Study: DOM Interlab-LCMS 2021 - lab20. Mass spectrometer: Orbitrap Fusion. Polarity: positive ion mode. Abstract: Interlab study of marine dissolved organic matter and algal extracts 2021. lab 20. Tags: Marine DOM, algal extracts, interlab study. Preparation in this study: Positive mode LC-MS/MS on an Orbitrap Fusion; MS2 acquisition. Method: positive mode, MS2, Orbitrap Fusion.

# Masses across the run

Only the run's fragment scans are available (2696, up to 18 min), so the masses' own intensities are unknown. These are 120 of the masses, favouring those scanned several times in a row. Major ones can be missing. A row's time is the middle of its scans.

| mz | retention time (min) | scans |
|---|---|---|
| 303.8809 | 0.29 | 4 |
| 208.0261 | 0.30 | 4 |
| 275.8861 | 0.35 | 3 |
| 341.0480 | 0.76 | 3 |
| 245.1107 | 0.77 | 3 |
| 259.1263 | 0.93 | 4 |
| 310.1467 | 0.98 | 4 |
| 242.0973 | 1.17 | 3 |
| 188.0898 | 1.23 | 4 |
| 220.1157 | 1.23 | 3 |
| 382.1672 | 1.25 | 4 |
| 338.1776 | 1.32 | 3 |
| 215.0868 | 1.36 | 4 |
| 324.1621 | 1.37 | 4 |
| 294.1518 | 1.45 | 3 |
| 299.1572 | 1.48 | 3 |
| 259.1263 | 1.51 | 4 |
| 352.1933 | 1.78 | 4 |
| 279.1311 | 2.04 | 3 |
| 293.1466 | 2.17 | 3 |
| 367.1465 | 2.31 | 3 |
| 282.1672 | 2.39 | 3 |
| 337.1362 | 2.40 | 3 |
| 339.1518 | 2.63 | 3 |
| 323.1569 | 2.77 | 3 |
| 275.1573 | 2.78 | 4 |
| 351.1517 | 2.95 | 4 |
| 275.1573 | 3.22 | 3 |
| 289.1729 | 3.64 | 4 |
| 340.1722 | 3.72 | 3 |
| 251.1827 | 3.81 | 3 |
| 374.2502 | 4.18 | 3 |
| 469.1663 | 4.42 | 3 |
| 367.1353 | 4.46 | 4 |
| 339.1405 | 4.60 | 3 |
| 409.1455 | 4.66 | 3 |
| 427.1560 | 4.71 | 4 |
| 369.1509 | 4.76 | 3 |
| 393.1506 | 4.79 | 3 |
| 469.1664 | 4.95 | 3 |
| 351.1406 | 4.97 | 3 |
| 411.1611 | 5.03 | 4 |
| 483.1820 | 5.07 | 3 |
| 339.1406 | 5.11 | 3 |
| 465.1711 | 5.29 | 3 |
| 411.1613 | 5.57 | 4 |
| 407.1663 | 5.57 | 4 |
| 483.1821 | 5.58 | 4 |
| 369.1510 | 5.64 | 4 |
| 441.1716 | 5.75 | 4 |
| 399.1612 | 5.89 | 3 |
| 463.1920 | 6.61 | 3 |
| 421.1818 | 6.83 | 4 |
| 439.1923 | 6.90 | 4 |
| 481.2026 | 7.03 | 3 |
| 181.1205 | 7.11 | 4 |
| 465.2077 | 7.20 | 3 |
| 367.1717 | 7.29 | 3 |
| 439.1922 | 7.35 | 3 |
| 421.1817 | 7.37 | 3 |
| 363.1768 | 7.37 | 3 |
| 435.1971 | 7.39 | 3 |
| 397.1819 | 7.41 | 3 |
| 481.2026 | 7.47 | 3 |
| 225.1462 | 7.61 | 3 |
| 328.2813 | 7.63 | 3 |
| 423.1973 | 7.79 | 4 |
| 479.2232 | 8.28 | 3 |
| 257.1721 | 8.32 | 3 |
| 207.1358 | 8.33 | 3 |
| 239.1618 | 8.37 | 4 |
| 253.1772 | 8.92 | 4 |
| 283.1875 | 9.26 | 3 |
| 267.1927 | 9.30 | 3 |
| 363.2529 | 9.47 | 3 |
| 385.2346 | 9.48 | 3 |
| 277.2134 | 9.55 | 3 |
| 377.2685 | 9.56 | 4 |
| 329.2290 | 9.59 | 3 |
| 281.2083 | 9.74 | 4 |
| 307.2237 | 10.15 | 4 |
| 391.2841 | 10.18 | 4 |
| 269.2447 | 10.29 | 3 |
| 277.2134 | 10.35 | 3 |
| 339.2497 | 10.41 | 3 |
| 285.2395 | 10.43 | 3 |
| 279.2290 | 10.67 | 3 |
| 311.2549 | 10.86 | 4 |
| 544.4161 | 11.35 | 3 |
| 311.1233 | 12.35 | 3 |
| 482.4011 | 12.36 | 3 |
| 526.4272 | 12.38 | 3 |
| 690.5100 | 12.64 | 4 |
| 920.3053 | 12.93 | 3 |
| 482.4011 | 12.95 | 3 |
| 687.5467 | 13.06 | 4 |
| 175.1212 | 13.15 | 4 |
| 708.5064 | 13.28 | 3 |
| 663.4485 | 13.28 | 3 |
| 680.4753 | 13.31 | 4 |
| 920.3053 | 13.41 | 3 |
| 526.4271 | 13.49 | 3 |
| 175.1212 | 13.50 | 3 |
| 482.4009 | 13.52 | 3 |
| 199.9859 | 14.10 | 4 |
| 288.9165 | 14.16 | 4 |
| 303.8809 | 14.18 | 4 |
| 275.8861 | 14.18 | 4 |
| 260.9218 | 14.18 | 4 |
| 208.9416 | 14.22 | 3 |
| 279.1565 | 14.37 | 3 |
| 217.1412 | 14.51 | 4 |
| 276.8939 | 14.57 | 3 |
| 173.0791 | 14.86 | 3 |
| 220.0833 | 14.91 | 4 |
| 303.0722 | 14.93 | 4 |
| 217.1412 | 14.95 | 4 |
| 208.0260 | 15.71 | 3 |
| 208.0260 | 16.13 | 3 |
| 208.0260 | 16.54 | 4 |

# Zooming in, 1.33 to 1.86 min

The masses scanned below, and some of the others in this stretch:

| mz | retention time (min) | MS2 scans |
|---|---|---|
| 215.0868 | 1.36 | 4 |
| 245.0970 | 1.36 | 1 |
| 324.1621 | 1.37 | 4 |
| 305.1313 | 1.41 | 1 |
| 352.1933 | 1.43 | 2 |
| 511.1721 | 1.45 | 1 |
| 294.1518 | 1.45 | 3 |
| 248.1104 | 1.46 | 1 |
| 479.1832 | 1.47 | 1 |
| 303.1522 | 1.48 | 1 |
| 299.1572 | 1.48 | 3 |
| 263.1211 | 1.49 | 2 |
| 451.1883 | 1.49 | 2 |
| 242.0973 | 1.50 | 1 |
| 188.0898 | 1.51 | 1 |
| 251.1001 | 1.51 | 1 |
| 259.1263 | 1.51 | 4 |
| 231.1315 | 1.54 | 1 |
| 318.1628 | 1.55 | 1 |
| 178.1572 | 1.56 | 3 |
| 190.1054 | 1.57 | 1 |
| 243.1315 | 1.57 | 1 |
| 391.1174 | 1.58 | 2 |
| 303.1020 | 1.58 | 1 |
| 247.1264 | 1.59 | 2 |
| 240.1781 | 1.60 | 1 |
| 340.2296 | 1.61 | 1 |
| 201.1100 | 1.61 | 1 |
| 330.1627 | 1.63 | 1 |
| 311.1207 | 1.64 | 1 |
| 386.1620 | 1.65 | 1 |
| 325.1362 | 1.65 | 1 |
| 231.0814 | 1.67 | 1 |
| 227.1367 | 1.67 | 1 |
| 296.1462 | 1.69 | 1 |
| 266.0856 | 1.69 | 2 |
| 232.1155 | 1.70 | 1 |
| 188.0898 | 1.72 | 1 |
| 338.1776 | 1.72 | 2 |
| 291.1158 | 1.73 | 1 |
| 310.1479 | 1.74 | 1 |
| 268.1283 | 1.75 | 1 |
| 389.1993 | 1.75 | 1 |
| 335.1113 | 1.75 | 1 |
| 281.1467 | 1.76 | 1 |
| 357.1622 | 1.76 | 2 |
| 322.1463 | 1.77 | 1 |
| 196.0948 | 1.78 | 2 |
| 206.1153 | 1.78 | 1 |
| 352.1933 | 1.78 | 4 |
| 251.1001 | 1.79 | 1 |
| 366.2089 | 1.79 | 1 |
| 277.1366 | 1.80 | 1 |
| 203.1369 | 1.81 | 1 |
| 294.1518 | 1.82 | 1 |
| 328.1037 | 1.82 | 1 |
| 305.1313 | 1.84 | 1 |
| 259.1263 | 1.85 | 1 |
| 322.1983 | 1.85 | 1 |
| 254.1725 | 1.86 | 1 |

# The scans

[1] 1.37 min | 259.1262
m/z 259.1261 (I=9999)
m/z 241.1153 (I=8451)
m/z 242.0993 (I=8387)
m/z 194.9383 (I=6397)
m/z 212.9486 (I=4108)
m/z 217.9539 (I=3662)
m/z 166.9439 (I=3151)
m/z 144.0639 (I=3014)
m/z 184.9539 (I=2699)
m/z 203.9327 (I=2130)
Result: C11H19N2O5+; most likely C11H18N2O5 as [M+H]+. No structure assigned.
Peaks: 144.0639: C6H10NO3+; 241.1153: C11H17N2O4+; 242.0993: C11H16NO5+; 259.1261: precursor

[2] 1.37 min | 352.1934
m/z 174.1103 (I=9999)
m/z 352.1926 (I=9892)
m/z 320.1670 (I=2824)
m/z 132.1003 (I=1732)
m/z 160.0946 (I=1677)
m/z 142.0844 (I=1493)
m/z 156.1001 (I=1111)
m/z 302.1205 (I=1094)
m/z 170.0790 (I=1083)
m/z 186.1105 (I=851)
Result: The ion is C15H30NO8+.
Peaks: 132.1003: C6H14NO2+; 142.0844: C7H12NO2+; 156.1001: C8H14NO2+; 160.0946: C7H14NO3+; 170.0790: C8H12NO3+; 174.1103: C8H16NO3+; 186.1105: C9H16NO3+; 320.1670: C14H26NO7+; 352.1926: precursor

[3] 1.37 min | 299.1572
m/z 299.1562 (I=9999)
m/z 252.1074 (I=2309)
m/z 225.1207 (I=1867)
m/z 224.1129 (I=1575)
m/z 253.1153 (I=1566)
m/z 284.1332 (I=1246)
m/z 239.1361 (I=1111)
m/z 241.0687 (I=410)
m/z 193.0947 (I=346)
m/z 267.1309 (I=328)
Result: C14H23N2O5+; most likely C14H22N2O5 as [M+H]+. No structure assigned. Class: Carboxylic acids and derivatives.
Peaks: 193.0947: C10H13N2O2+; 224.1129: C11H16N2O3+•; 225.1207: C11H17N2O3+; 239.1361: C12H19N2O3+; 252.1074: C12H16N2O4+•; 253.1153: C12H17N2O4+; 267.1309: C13H19N2O4+; 284.1332: C13H20N2O5+•; 299.1562: precursor

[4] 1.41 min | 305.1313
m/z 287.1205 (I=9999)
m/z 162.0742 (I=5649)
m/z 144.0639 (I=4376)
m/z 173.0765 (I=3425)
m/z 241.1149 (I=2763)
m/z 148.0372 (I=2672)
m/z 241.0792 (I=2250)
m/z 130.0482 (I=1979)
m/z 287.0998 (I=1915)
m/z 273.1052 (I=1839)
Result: C12H21N2O7+; most likely C12H20N2O7 as [M+H]+. No structure assigned. Class: Carboxylic acids and derivatives.
Peaks: 130.0482: C5H8NO3+; 144.0639: C6H10NO3+; 148.0372: C8H6NO2+; 162.0742: C6H12NO4+; 241.0792: C10H13N2O5+; 241.1149: C11H17N2O4+; 273.1052: C11H17N2O6+; 287.1205: C12H19N2O6+

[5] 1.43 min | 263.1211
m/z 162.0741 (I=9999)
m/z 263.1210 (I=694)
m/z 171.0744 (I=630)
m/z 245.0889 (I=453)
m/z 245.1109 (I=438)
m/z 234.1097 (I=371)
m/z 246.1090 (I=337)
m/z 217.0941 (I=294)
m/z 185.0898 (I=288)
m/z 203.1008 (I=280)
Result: The ion is C10H19N2O6+. Class: Carboxylic acids and derivatives.
Peaks: 162.0741: C6H12NO4+; 171.0744: C7H11N2O3+; 245.1109: C10H17N2O5+; 263.1210: precursor

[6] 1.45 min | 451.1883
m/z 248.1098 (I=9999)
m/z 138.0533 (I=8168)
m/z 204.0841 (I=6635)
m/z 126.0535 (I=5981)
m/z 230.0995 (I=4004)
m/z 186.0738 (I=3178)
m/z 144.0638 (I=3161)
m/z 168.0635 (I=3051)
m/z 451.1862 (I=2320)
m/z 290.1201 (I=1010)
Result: Ion formula probably C18H31N2O11+.
Peaks: 126.0535: C6H8NO2+; 138.0533: C7H8NO2+; 144.0638: C6H10NO3+; 168.0635: C8H10NO3+; 186.0738: C8H12NO4+; 204.0841: C8H14NO5+; 230.0995: C10H16NO5+; 248.1098: C10H18NO6+; 290.1201: C12H20NO7+; 451.1862: precursor

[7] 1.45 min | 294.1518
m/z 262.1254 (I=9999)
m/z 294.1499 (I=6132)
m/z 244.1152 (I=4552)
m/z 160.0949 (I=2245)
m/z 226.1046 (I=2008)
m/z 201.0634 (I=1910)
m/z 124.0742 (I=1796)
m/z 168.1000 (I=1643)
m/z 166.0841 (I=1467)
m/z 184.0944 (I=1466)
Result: C12H24NO7+; most likely C12H23NO7 as [M+H]+. No structure assigned. Class: Organooxygen compounds.
Peaks: 124.0742: C7H10NO+; 160.0949: C7H14NO3+; 166.0841: C9H12NO2+; 168.1000: C9H14NO2+; 184.0944: C9H14NO3+; 226.1046: C11H16NO4+; 244.1152: C11H18NO5+; 262.1254: C11H20NO6+; 294.1499: precursor

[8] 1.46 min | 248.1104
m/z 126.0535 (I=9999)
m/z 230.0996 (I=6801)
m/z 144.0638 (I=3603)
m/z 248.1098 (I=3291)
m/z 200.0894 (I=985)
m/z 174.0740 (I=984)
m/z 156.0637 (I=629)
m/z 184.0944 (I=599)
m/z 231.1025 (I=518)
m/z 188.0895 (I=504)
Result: The ion is C10H18NO6+.
Peaks: 126.0535: C6H8NO2+; 144.0638: C6H10NO3+; 156.0637: C7H10NO3+; 174.0740: C7H12NO4+; 184.0944: C9H14NO3+; 188.0895: C8H14NO4+; 200.0894: C9H14NO4+; 230.0996: C10H16NO5+; 248.1098: precursor

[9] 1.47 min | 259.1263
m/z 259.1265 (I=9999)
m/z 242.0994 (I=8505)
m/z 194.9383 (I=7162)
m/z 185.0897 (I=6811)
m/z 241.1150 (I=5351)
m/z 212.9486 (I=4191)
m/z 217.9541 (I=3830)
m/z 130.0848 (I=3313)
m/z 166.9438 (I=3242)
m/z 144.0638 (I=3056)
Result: C11H19N2O5+; most likely C11H18N2O5 as [M+H]+. No structure assigned.
Peaks: 130.0848: C6H12NO2+; 144.0638: C6H10NO3+; 185.0897: C8H13N2O3+; 241.1150: C11H17N2O4+; 242.0994: C11H16NO5+; 259.1265: precursor

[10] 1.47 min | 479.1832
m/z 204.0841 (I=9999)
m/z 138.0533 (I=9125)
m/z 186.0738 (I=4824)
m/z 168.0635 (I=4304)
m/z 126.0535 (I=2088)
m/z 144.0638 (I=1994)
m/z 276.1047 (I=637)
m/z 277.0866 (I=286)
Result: Likely (NAG)(NAM)-None, CC(=O)NC1C(OC2C(CO)OC(O)C(NC(C)=O)C2OC(C)C(=O)O)OC(CO)C(O)C1O or a close isomer (C19H32N2O13, [M+H-H2O]+). Class: Organooxygen compounds.
Peaks: 126.0535: C6H8NO2+; 138.0533: C7H8NO2+; 144.0638: C6H10NO3+; 168.0635: C8H10NO3+; 186.0738: C8H12NO4+; 204.0841: C8H14NO5+; 276.1047: C11H18NO7+
Possible structures (probability): (NAG)(NAM)-None, CC(=O)NC1C(OC2C(CO)OC(O)C(NC(C)=O)C2OC(C)C(=O)O)OC(CO)C(O)C1O as [M+H-H2O]+ (0.39); (NAG)(anNAM)-None, CC(=O)NC1C(OC2C3COC(O3)C(NC(C)=O)C2OC(C)C(=O)O)OC(CO)C(O)C1O as [M+H]+ (0.07); beta-MurNAc-(1->4)-GlcpNAc, CC(=O)NC1C(O)OC(CO)C(OC2OC(CO)C(O)C(OC(C)C(=O)O)C2NC(C)=O)C1O as [M+H-H2O]+ (0.07); CC(=O)NC1C(OC(=O)C(C)OC2C(O)C(CO)OC(O)C2NC(C)=O)OC(CO)C(O)C1O as [M+H-H2O]+ (0.03); other (0.44)

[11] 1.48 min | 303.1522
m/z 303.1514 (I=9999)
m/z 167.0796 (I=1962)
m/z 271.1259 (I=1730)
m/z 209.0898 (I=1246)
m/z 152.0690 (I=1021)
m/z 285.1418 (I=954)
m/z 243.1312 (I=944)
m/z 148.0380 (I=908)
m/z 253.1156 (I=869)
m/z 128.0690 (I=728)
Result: C13H23N2O6+; most likely C13H22N2O6 as [M+H]+. No structure assigned.
Peaks: 128.0690: C6H10NO2+; 148.0380: C8H6NO2+; 152.0690: C8H10NO2+; 167.0796: C8H11N2O2+; 209.0898: C10H13N2O3+; 243.1312: C11H19N2O4+; 253.1156: C12H17N2O4+; 271.1259: C12H19N2O5+; 285.1418: C13H21N2O5+; 303.1514: precursor
Possible structures for C13H22N2O6 [M+H]+ (probability): Mycosporine glutaminol, COC1=C(NC(CO)CCC(N)=O)CC(O)(CO)CC1=O (0.50); aplysiapalythine A, COC1=C(NCC(=O)O)CC(O)(CO)CC1=NCC(C)O (0.09); Mycosporine-ornithine, COC1=C(NCCCC(N)C(=O)O)CC(O)(CO)CC1=O (0.05); Palythinol, COC1=C(NC(C)CO)CC(O)(CO)CC1=NCC(=O)O (0.04); other (0.32)

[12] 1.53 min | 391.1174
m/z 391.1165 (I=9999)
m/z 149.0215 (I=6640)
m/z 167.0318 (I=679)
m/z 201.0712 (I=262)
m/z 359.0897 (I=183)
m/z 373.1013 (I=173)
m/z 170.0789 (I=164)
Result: C14H24NaO11+; most likely C14H24O11 as [M+Na]+. No structure assigned. Class: Organooxygen compounds. This ion alone may not settle the call.
Peaks: 149.0215: C8H5O3+; 167.0318: C8H7O4+; 391.1165: precursor

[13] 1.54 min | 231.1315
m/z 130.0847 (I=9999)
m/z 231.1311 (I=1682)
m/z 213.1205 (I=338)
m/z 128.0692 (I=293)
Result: The ion is C10H19N2O4+. Class: Carboxylic acids and derivatives.
Peaks: 130.0847: C6H12NO2+; 231.1311: precursor

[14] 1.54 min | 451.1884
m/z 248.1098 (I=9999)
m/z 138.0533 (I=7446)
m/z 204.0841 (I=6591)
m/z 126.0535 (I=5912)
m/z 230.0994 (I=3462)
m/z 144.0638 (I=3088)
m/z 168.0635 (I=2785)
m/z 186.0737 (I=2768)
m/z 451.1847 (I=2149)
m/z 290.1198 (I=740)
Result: Ion formula probably C18H31N2O11+.
Peaks: 126.0535: C6H8NO2+; 138.0533: C7H8NO2+; 144.0638: C6H10NO3+; 168.0635: C8H10NO3+; 186.0737: C8H12NO4+; 204.0841: C8H14NO5+; 230.0994: C10H16NO5+; 248.1098: C10H18NO6+; 290.1198: C12H20NO7+; 451.1847: precursor

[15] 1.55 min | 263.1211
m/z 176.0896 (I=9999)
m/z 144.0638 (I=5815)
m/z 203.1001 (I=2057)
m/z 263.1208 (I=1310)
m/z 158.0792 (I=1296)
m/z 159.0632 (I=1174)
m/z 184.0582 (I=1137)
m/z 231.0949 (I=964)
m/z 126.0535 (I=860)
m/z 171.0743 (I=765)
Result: C10H19N2O6+; most likely C10H18N2O6 as [M+H]+. No structure assigned. Class: Carboxylic acids and derivatives.
Peaks: 126.0535: C6H8NO2+; 144.0638: C6H10NO3+; 158.0792: C7H12NO3+; 159.0632: C7H11O4+; 171.0743: C7H11N2O3+; 176.0896: C7H14NO4+; 184.0582: C8H10NO4+; 203.1001: C8H15N2O4+; 231.0949: C9H15N2O5+; 263.1208: precursor
Possible structures for C10H18N2O6 [M+H]+ (probability): COC(=O)CCC(NC(=O)C(N)CO)C(=O)OC (in silico) (0.16); other (0.84)

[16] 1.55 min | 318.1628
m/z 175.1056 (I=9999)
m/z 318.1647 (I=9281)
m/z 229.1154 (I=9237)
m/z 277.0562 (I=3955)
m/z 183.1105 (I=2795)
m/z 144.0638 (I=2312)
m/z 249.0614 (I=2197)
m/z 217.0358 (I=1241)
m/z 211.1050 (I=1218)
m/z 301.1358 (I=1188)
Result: Precursor loses NH3 to 301.1358. Low-mass fragments fit 144.0638 C6H10NO3+.

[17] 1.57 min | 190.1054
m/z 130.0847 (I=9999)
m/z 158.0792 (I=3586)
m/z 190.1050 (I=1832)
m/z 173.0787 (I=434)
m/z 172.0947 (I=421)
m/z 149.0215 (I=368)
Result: The ion is C8H16NO4+.
Peaks: 130.0847: C6H12NO2+; 158.0792: C7H12NO3+; 172.0947: C8H14NO3+; 173.0787: C8H13O4+; 190.1050: precursor

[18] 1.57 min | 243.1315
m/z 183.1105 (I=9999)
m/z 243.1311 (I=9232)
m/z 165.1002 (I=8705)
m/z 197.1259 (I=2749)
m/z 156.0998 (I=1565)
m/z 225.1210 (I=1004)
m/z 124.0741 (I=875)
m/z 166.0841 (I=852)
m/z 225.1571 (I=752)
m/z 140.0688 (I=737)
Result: The ion is C11H19N2O4+.
Peaks: 124.0741: C7H10NO+; 140.0688: C7H10NO2+; 156.0998: C8H14NO2+; 165.1002: C9H13N2O+; 166.0841: C9H12NO2+; 183.1105: C9H15N2O2+; 197.1259: C10H17N2O2+; 225.1210: C11H17N2O3+; 243.1311: precursor

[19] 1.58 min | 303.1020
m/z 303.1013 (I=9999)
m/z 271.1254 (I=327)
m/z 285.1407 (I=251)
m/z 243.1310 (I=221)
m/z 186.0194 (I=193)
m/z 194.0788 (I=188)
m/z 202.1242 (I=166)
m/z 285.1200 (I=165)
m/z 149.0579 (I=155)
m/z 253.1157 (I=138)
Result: Unassigned.

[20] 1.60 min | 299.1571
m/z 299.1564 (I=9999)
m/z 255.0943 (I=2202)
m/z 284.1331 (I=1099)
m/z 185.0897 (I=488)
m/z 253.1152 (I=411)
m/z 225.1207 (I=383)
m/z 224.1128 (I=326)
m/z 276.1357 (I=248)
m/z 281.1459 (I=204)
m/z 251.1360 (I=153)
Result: C14H23N2O5+; most likely C14H22N2O5 as [M+H]+. No structure assigned.
Peaks: 185.0897: C8H13N2O3+; 224.1128: C11H16N2O3+•; 225.1207: C11H17N2O3+; 251.1360: C13H19N2O3+; 253.1152: C12H17N2O4+; 255.0943: C11H15N2O5+; 281.1459: C14H21N2O4+; 284.1331: C13H20N2O5+•; 299.1564: precursor

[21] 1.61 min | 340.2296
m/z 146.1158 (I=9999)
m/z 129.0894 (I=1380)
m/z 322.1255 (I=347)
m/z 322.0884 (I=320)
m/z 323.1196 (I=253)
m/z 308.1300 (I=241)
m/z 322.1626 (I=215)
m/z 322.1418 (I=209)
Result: Low-mass fragments fit 146.1158 C7H16NO2+, 129.0894 C7H13O2+. Candidate ion formulas, none certain: C15H34NO7+ 0.36.

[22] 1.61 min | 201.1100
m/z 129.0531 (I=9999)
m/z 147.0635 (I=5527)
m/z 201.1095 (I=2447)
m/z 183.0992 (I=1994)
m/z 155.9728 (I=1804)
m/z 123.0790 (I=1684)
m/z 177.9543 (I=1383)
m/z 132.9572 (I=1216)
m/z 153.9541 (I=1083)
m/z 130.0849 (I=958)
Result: C10H17O4+; most likely C10H16O4 as [M+H]+. No structure assigned.
Peaks: 123.0790: C8H11O+; 129.0531: C6H9O3+; 147.0635: C6H11O4+; 183.0992: C10H15O3+; 201.1095: precursor

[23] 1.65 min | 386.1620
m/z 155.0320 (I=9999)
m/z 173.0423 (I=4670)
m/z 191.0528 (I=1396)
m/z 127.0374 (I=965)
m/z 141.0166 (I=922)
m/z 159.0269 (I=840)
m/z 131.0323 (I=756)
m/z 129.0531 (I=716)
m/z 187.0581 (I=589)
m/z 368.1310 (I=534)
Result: Comes out with scan 12, and the two masses fit one molecule, C14H24O11, as [M+Na]+ there and [M+NH4]+ here. So this ion is probably C14H28NO11+.
Peaks: 127.0374: C6H7O3+; 129.0531: C6H9O3+; 131.0323: C5H7O4+; 141.0166: C6H5O4+; 155.0320: C7H7O4+; 159.0269: C6H7O5+; 173.0423: C7H9O5+; 187.0581: C8H11O5+; 191.0528: C7H11O6+

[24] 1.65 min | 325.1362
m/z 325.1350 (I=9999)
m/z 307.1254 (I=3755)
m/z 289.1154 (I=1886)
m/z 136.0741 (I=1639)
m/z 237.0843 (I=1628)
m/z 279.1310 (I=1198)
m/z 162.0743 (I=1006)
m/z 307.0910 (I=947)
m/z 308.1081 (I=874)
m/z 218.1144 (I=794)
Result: The ion is C15H21N2O6+.
Peaks: 136.0741: C8H10NO+; 162.0743: C6H12NO4+; 218.1144: C13H16NO2+; 237.0843: C11H13N2O4+; 279.1310: C14H19N2O4+; 289.1154: C15H17N2O4+; 307.1254: C15H19N2O5+; 325.1350: precursor

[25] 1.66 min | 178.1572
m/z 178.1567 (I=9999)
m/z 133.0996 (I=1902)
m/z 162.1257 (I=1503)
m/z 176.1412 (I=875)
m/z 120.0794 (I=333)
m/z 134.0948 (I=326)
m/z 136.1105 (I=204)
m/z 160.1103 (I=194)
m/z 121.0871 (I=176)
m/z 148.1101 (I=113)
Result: C12H20N+; most likely C12H19N as [M+H]+. No structure assigned.
Peaks: 120.0794: C8H10N+; 133.0996: C10H13+; 134.0948: C9H12N+; 136.1105: C9H14N+; 148.1101: C10H14N+; 162.1257: C11H16N+; 178.1567: precursor
Possible structures for C12H19N [M+H]+ (probability): 2,6-Diisopropylaniline, CC(C)c1cccc(C(C)C)c1N (0.30); other (0.70)

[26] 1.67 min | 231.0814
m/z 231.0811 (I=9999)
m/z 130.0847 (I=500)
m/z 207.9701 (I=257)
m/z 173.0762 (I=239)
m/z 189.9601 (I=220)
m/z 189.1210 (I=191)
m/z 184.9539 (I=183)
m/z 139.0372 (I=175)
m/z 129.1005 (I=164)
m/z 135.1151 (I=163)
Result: No confident match or formula.

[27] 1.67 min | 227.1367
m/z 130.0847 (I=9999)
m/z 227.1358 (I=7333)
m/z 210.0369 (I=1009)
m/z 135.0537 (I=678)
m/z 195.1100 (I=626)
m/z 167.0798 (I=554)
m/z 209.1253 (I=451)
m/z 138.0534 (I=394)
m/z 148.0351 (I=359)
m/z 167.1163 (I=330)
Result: C11H19N2O3+; most likely C11H18N2O3 as [M+H]+. No structure assigned.
Peaks: 130.0847: C6H12NO2+; 167.0798: C8H11N2O2+; 195.1100: C10H15N2O2+; 209.1253: C11H17N2O2+; 227.1358: precursor

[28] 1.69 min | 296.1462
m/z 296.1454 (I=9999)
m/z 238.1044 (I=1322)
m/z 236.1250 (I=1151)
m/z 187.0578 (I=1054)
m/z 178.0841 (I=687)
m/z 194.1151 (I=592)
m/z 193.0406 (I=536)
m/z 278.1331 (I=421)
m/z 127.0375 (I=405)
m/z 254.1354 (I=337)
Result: The ion is C15H22NO5+.
Peaks: 127.0375: C6H7O3+; 178.0841: C10H12NO2+; 187.0578: C8H11O5+; 194.1151: C11H16NO2+; 236.1250: C13H18NO3+; 238.1044: C12H16NO4+; 254.1354: C13H20NO4+; 296.1454: precursor

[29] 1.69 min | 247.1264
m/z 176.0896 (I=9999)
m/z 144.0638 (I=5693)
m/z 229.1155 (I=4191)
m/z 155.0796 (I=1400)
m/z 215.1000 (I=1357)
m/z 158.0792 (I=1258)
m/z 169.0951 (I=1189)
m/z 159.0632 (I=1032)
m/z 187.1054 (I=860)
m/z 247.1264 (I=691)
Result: Tentatively dimethyl (2R)-2-[[(2S)-2-aminopropanoyl]amino]pentanedioate, COC(=O)CCC(NC(=O)C(C)N)C(=O)OC or a related isomer (C10H18N2O5, [M+H]+). Class: Carboxylic acids and derivatives.
Peaks: 144.0638: C6H10NO3+; 155.0796: C7H11N2O2+; 158.0792: C7H12NO3+; 159.0632: C7H11O4+; 169.0951: C8H13N2O2+; 176.0896: C7H14NO4+; 187.1054: C8H15N2O3+; 215.1000: C9H15N2O4+; 229.1155: C10H17N2O4+; 247.1264: precursor

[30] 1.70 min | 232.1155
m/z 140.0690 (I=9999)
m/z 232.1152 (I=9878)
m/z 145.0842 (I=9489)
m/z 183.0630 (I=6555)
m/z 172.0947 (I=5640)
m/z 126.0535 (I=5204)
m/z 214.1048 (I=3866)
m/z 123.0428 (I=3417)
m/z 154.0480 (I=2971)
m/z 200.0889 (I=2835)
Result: C10H18NO5+; most likely C10H17NO5 as [M+H]+. No structure assigned.
Peaks: 123.0428: C7H7O2+; 126.0535: C6H8NO2+; 140.0690: C7H10NO2+; 145.0842: C7H13O3+; 154.0480: C7H8NO3+; 172.0947: C8H14NO3+; 183.0630: C9H11O4+; 200.0889: C9H14NO4+; 214.1048: C10H16NO4+; 232.1152: precursor

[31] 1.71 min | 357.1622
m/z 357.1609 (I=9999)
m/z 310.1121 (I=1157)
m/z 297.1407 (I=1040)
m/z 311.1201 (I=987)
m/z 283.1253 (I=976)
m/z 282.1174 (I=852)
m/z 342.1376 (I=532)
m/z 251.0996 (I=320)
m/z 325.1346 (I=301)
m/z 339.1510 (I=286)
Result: Ion formula probably C16H25N2O7+.
Peaks: 251.0996: C12H15N2O4+; 282.1174: C13H18N2O5+•; 283.1253: C13H19N2O5+; 297.1407: C14H21N2O5+; 310.1121: C14H18N2O6+•; 311.1201: C14H19N2O6+; 325.1346: C15H21N2O6+; 339.1510: C16H23N2O6+; 342.1376: C15H22N2O7+•; 357.1609: precursor

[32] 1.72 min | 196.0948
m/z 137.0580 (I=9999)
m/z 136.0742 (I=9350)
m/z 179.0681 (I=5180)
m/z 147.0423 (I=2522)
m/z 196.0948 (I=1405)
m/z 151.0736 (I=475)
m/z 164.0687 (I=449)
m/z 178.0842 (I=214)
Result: Tentatively Tyrosine methyl ester, COC(=O)C(N)Cc1ccc(O)cc1 (C10H13NO3, [M+H]+).
Peaks: 136.0742: C8H10NO+; 137.0580: C8H9O2+; 147.0423: C9H7O2+; 151.0736: C9H11O2+; 164.0687: C9H10NO2+; 179.0681: C10H11O3+; 196.0948: precursor
Possible structures for C10H13NO3 [M+H]+ (probability): Tyrosine methyl ester, COC(=O)C(N)Cc1ccc(O)cc1 (0.57); methyl 2-amino-3-(2-hydroxyphenyl)propanoate, COC(=O)C(N)Cc1ccccc1O (0.03); other (0.40)

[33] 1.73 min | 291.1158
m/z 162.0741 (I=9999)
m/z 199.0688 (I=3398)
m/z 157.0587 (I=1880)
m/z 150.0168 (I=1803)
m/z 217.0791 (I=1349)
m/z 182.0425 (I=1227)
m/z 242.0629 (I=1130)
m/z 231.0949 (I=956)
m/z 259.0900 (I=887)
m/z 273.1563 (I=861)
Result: C11H19N2O7+; most likely C11H18N2O7 as [M+H]+. No structure assigned. Class: Carboxylic acids and derivatives.
Peaks: 150.0168: C7H4NO3+; 157.0587: C6H9N2O3+; 162.0741: C6H12NO4+; 182.0425: C8H8NO4+; 199.0688: C8H11N2O4+; 217.0791: C8H13N2O5+; 231.0949: C9H15N2O5+; 242.0629: C10H12NO6+; 259.0900: C10H15N2O6+

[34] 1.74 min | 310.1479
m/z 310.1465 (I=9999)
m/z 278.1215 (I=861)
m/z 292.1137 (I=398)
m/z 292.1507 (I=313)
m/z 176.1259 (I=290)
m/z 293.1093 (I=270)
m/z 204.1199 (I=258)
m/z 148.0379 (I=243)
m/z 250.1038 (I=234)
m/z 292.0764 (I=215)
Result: Precursor loses CH4O to 278.1215.

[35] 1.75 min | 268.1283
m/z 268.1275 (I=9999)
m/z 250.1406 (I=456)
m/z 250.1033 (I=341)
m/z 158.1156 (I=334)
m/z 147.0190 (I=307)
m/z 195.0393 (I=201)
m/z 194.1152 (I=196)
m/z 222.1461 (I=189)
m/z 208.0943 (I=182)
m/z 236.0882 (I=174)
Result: Likely calcium adduct ion: CaC8H24N2O5+.

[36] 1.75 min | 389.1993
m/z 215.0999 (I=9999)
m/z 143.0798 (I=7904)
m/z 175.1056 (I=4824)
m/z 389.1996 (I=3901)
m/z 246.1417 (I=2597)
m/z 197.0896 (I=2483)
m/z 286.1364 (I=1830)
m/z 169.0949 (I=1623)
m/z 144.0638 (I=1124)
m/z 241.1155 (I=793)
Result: C16H29N4O7+; most likely C16H28N4O7 as [M+H]+. No structure assigned.
Peaks: 143.0798: C6H11N2O2+; 144.0638: C6H10NO3+; 169.0949: C8H13N2O2+; 175.1056: C7H15N2O3+; 197.0896: C9H13N2O3+; 215.0999: C9H15N2O4+; 241.1155: C11H17N2O4+; 246.1417: C10H20N3O4+; 286.1364: C12H20N3O5+; 389.1996: precursor

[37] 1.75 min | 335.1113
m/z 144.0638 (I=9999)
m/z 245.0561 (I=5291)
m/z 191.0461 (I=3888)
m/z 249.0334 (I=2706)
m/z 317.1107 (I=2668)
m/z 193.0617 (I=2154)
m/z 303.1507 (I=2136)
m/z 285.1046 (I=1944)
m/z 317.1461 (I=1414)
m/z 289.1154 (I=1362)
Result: Low-mass fragments fit 144.0638 C6H10NO3+.

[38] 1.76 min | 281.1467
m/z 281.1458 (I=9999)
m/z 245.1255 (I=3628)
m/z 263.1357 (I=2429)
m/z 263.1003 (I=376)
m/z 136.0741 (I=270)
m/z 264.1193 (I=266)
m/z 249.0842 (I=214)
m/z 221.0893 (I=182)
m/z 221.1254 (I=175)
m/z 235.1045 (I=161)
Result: The ion is C14H21N2O4+.
Peaks: 136.0741: C8H10NO+; 221.0893: C11H13N2O3+; 221.1254: C12H17N2O2+; 235.1045: C12H15N2O3+; 245.1255: C14H17N2O2+; 263.1357: C14H19N2O3+; 264.1193: C14H18NO4+; 281.1458: precursor
Possible structures for C14H20N2O4 [M+H]+ (probability): NCCCC(NC(Cc1ccccc1)C(=O)O)C(=O)O (0.16); 2,5-bis(propylamino)terephthalic acid, CCCNc1cc(C(=O)O)c(NCCC)cc1C(=O)O (0.09); other (0.75)

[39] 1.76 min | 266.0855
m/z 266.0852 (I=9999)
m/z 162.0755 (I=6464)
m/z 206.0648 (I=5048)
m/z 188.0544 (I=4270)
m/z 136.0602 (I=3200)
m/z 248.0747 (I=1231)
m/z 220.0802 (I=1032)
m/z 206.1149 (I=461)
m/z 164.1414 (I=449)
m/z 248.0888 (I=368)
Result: C10H12N5O4+; most likely C10H11N5O4 as [M+H]+. No structure assigned. Class: Carboxylic acids and derivatives.
Peaks: 136.0602: C5H6N5+; 162.0755: C7H8N5+; 188.0544: C8H6N5O+; 206.0648: C8H8N5O2+; 220.0802: C9H10N5O2+; 248.0747: C10H10N5O3+; 266.0852: precursor

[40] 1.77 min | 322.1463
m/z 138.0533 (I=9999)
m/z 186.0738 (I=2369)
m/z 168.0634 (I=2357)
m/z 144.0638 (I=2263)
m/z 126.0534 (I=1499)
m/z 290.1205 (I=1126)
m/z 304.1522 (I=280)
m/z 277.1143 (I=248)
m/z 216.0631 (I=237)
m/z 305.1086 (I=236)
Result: C13H24NO8+; most likely C13H23NO8 as [M+H]+. No structure assigned. Class: Organooxygen compounds.
Peaks: 126.0534: C6H8NO2+; 138.0533: C7H8NO2+; 144.0638: C6H10NO3+; 168.0634: C8H10NO3+; 186.0738: C8H12NO4+; 290.1205: C12H20NO7+

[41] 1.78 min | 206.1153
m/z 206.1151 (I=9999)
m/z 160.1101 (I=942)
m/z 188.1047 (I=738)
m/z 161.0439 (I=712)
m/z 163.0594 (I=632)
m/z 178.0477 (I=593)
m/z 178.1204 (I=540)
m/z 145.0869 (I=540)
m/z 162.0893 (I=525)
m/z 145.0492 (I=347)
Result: The ion is C12H16NO2+.
Peaks: 145.0869: C10H11N+•; 160.1101: C11H14N+; 162.0893: C10H12NO+; 178.1204: C11H16NO+; 188.1047: C12H14NO+; 206.1151: precursor

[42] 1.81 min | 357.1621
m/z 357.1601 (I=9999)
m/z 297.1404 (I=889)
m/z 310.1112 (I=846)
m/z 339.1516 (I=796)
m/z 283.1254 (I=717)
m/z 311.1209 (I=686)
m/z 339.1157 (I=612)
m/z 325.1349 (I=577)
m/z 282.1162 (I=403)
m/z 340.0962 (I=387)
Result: Ion formula probably C16H25N2O7+.
Peaks: 283.1254: C13H19N2O5+; 297.1404: C14H21N2O5+; 311.1209: C14H19N2O6+; 325.1349: C15H21N2O6+; 339.1516: C16H23N2O6+; 357.1601: precursor

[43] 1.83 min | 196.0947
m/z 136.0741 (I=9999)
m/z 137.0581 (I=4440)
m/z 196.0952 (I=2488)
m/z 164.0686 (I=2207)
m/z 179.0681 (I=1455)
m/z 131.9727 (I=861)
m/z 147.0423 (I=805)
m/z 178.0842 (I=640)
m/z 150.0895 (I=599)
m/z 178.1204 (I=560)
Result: Tentatively Tyrosine methyl ester, COC(=O)C(N)Cc1ccc(O)cc1 (C10H13NO3, [M+H]+). Class: Carboxylic acids and derivatives.
Peaks: 136.0741: C8H10NO+; 137.0581: C8H9O2+; 147.0423: C9H7O2+; 150.0895: C9H12NO+; 164.0686: C9H10NO2+; 178.0842: C10H12NO2+; 179.0681: C10H11O3+; 196.0952: precursor
Possible structures for C10H13NO3 [M+H]+ (probability): Tyrosine methyl ester, COC(=O)C(N)Cc1ccc(O)cc1 (0.53); methyl 2-amino-3-(2-hydroxyphenyl)propanoate, COC(=O)C(N)Cc1ccccc1O (0.03); other (0.44)

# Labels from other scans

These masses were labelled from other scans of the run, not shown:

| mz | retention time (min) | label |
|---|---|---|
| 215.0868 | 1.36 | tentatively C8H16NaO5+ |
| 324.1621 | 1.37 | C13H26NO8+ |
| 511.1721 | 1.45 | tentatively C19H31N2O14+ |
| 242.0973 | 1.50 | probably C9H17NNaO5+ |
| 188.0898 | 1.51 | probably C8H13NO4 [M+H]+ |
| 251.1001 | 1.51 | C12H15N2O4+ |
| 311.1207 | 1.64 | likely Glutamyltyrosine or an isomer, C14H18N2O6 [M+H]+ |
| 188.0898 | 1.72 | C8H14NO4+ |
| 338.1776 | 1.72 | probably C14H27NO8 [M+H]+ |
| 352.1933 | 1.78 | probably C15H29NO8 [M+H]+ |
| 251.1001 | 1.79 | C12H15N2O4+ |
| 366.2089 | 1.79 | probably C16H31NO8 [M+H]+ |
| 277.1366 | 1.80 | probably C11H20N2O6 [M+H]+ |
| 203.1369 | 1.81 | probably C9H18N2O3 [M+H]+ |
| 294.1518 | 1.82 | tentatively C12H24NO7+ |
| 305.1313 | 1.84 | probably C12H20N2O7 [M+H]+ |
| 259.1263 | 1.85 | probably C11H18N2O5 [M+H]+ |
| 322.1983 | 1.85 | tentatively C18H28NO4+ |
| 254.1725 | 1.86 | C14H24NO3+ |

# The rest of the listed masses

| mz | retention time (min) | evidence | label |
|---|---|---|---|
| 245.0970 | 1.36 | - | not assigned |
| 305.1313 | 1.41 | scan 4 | probably C12H20N2O7 [M+H]+ |
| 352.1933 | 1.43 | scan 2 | C15H30NO8+ |
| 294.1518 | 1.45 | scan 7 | probably C12H23NO7 [M+H]+ |
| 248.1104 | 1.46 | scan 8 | C10H18NO6+ |
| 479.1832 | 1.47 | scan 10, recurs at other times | likely (NAG)(NAM)-None or an isomer, C19H32N2O13 [M+H-H2O]+ (perhaps background, or a peak's tail) |
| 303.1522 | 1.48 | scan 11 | probably C13H22N2O6 [M+H]+ |
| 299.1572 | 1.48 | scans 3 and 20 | probably C14H22N2O5 [M+H]+ |
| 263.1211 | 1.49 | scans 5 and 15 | probably C10H18N2O6 [M+H]+ |
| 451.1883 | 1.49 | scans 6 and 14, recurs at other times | tentatively C18H31N2O11+ (perhaps background, or a peak's tail) |
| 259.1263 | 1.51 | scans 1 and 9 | probably C11H18N2O5 [M+H]+ |
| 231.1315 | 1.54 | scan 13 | C10H19N2O4+ |
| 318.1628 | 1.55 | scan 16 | not assigned |
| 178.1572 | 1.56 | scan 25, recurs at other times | probably C12H19N [M+H]+ (perhaps background, or a peak's tail) |
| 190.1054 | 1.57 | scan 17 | C8H16NO4+ |
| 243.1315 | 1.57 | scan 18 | C11H19N2O4+ |
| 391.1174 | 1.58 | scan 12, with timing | probably [M+Na]+ of the molecule that gives 386.1620 (C14H24O11) |
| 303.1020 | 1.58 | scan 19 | not assigned |
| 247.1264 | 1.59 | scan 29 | tentatively dimethyl (2R)-2-[[(2S)-2-aminopropanoyl]amino]pentanedioate or an isomer, C10H18N2O5 [M+H]+ |
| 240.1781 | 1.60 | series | probably an ethoxylated polymer, one of a series with steps of C2H4O |
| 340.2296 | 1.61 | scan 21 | not assigned |
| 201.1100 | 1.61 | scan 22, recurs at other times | probably C10H16O4 [M+H]+ (perhaps background, or a peak's tail) |
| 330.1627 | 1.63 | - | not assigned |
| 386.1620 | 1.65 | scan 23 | probably C14H24O11 [M+NH4]+ |
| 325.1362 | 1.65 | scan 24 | C15H21N2O6+ |
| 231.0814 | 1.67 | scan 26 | not assigned |
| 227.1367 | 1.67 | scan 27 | probably C11H18N2O3 [M+H]+ |
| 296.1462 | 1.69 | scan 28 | C15H22NO5+ |
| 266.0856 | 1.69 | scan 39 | probably C10H11N5O4 [M+H]+ |
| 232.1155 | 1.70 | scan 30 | probably C10H17NO5 [M+H]+ |
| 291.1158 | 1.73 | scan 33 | probably C11H18N2O7 [M+H]+ |
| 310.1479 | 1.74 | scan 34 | not assigned |
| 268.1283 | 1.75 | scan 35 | probably a calcium adduct ion |
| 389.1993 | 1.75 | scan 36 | probably C16H28N4O7 [M+H]+ |
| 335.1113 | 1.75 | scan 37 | not assigned |
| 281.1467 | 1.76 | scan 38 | C14H21N2O4+ |
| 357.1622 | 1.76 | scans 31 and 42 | tentatively C16H25N2O7+ |
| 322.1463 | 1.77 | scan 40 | probably C13H23NO8 [M+H]+ |
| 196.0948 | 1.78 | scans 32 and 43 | tentatively Tyrosine methyl ester, C10H13NO3 [M+H]+ |
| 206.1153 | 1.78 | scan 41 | C12H16NO2+ |
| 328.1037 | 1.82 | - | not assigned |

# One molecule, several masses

- At 1.65 min, 2 masses probably come from one molecule, C14H24O11: 386.1620 [M+NH4]+ and 391.1174 [M+Na]+.